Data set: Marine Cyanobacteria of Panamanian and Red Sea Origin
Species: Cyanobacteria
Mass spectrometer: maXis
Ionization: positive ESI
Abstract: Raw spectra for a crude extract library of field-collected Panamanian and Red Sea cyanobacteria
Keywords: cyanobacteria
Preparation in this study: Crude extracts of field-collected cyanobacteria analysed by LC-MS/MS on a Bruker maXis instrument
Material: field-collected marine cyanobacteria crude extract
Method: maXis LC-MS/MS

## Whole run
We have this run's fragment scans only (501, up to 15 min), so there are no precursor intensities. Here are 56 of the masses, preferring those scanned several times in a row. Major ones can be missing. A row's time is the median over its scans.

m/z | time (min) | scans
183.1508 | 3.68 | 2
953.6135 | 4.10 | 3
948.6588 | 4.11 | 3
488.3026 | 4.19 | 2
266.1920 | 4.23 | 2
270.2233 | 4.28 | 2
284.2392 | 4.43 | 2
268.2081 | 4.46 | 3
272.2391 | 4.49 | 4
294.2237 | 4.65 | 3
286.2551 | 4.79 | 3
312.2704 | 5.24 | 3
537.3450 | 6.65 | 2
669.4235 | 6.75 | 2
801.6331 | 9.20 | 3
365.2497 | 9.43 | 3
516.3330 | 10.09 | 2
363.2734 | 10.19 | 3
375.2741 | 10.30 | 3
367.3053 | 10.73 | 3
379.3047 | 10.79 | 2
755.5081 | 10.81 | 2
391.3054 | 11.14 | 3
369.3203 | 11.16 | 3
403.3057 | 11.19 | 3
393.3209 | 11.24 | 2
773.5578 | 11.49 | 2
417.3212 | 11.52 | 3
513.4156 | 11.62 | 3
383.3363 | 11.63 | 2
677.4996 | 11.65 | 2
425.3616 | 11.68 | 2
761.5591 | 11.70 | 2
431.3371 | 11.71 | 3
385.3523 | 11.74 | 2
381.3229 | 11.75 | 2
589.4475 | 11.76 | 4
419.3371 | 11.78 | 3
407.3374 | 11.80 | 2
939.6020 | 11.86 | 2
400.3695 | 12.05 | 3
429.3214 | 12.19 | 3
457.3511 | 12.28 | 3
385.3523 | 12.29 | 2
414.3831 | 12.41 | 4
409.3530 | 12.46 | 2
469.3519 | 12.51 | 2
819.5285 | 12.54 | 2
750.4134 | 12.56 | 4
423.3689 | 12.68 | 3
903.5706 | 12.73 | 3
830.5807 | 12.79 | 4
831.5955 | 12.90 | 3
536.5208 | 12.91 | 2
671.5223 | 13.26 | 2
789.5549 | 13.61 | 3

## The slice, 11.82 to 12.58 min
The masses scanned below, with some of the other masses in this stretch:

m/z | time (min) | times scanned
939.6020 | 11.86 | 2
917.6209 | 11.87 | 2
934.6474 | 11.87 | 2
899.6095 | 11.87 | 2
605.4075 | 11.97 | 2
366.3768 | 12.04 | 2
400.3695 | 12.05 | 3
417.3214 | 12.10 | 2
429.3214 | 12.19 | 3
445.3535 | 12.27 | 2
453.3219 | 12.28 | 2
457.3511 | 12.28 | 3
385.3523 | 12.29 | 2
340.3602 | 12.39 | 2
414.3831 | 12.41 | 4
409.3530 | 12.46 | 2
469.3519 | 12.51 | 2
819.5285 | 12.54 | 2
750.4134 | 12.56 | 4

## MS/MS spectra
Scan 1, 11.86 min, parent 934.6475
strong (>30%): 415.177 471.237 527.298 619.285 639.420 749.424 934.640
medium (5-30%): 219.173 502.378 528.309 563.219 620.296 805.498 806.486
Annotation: Best ion formula, uncertain: C56H88NO10+. This ion alone may not settle the call. Confidence 0.78.
Peak assignments: 219.173: C15H23O+; 415.177: C23H27O7+; 502.378: C27H52NO7+; 527.298: C31H43O7+; 528.309: C34H42NO4+; 639.420: C39H59O7+; 749.424: C44H61O10+ (C12H27N lost); 805.498: C48H69O10+ (C8H19N lost); 806.486: C47H68NO10+ (C9H20 lost)

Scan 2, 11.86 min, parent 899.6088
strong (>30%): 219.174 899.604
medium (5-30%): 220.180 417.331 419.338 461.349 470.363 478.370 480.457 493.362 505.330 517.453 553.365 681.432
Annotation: Best ion formula, uncertain: C56H83O9+. This ion alone may not settle the call. Confidence 0.62.
Peak assignments: 219.174: C15H23O+; 419.338: C23H47O6+; 461.349: C25H49O7+; 505.330: C33H45O4+; 553.365: C38H49O3+; 681.432: C41H61O8+; 899.604: C56H83O9+ precursor

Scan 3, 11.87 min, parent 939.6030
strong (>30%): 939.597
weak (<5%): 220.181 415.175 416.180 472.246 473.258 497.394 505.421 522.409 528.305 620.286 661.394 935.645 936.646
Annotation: Tentatively CC(C)(C)c1cc(CCC(=O)OCC(CO)(COC(=O)CCc2cc(C(C)(C)C)c(O)c(C(C)(C)C)c2)COC(=O)CCc2cc(C(C)(C)C)c(O)c(C(C)(C)C)c2)cc(C(C)(C)C)c1O or a related isomer (C56H84O10, [M+Na]+). A better scan would help confirm this. Confidence 0.50.
Peak assignments: 473.258: C27H37O7+; 939.597: C56H84NaO10+ precursor
Ranked candidates for C56H84O10 [M+Na]+: CC(C)(C)c1cc(CCC(=O)OCC(CO)(COC(=O)CCc2cc(C(C)(C)C)c(O)c(C(C)(C)C)c2)COC(=O)CCc2cc(C(C)(C)C)c(O)c(C(C)(C)C)c2)cc(C(C)(C)C)c1O (0.31); COCC(COC(=O)CCc1cc(C(C)C)c(O)c(C(C)(C)C)c1)(COC(=O)CCc1cc(C(C)(C)C)c(O)c(C(C)(C)C)c1)COC(=O)CCc1cc(C(C)(C)C)c(O)c(C(C)(C)C)c1 (0.05); other (0.64)

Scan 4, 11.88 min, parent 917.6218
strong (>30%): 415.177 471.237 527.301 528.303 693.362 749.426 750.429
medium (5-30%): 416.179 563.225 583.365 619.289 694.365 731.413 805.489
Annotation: Appears at about the same time as scan 3, and the two masses fit one molecule, C56H84O10, as [M+Na]+ there and [M+H]+ here. [M+H]+ of C56H84O10; best candidate, uncertain: CC(C)(C)c1cc(CCC(=O)OCC(CO)(COC(=O)CCc2cc(C(C)(C)C)c(O)c(C(C)(C)C)c2)COC(=O)CCc2cc(C(C)(C)C)c(O)c(C(C)(C)C)c2)cc(C(C)(C)C)c1O. Confidence 0.66.
Peak assignments: 415.177: C23H27O7+; 527.301: C31H43O7+; 563.225: C32H35O9+; 583.365: C35H51O7+; 619.289: C36H43O9+; 693.362: C40H53O10+; 731.413: C44H59O9+ (C12H26O lost); 749.426: C44H61O10+ (C12H24 lost); 805.489: C48H69O10+ (C8H16 lost)
Ranked candidates for C56H84O10 [M+H]+: CC(C)(C)c1cc(CCC(=O)OCC(CO)(COC(=O)CCc2cc(C(C)(C)C)c(O)c(C(C)(C)C)c2)COC(=O)CCc2cc(C(C)(C)C)c(O)c(C(C)(C)C)c2)cc(C(C)(C)C)c1O (0.66); other (0.34)

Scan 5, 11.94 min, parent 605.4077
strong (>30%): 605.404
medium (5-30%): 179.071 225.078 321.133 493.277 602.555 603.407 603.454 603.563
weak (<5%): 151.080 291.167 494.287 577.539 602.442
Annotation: Best ion formula, uncertain: C33H58NaO8+. A better scan would help confirm this.

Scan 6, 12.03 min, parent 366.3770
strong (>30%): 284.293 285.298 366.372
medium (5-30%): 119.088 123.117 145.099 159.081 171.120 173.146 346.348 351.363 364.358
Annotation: Best ion formula, uncertain: C24H48NO+. A better scan would help confirm this.

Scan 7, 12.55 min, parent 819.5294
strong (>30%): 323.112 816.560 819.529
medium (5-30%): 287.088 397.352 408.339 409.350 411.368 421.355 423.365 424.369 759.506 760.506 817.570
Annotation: Best ion formula, uncertain: C44H76NaO12+. A better scan would help confirm this. Confidence 0.73.
Peak assignments: 409.350: C29H45O+; 421.355: C23H49O6+; 423.365: C30H47O+; 819.529: C44H76NaO12+ precursor

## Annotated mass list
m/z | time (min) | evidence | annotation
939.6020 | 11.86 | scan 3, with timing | probably [M+Na]+ of the molecule that gives 917.6209 (C56H84O10), usually a lab contaminant
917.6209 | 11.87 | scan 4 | tentatively CC(C)(C)c1cc(CCC(=O)OCC(CO)(COC(=O)CCc2cc(C(C)(C)C)c(O)c(C(C)(C)C)c2)COC(=O)CCc2cc(C(C)(C)C)c(O)c(C(C)(C)C)c2)cc(C(C)(C)C)c1O, C56H84O10 [M+H]+, usually a lab contaminant
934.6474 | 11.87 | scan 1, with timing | probably [M+NH4]+ of the molecule that gives 917.6209 (C56H84O10), usually a lab contaminant
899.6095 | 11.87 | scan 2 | tentatively C56H83O9+
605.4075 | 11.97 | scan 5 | tentatively C33H58NaO8+
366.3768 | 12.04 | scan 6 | tentatively C24H48NO+
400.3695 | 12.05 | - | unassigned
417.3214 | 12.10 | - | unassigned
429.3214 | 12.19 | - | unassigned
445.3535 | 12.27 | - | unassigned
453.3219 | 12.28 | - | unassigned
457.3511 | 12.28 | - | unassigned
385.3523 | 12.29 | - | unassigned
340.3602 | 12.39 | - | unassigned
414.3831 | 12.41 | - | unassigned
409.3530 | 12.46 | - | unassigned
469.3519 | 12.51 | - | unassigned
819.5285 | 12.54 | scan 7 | tentatively C44H76NaO12+
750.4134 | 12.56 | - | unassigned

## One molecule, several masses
- At 11.87 min, 3 masses probably come from one molecule, tentatively CC(C)(C)c1cc(CCC(=O)OCC(CO)(COC(=O)CCc2cc(C(C)(C)C)c(O)c(C(C)(C)C)c2)COC(=O)CCc2cc(C(C)(C)C)c(O)c(C(C)(C)C)c2)cc(C(C)(C)C)c1O (C56H84O10), usually a lab contaminant: 917.6209 [M+H]+, 939.6020 [M+Na]+ and 934.6474 [M+NH4]+.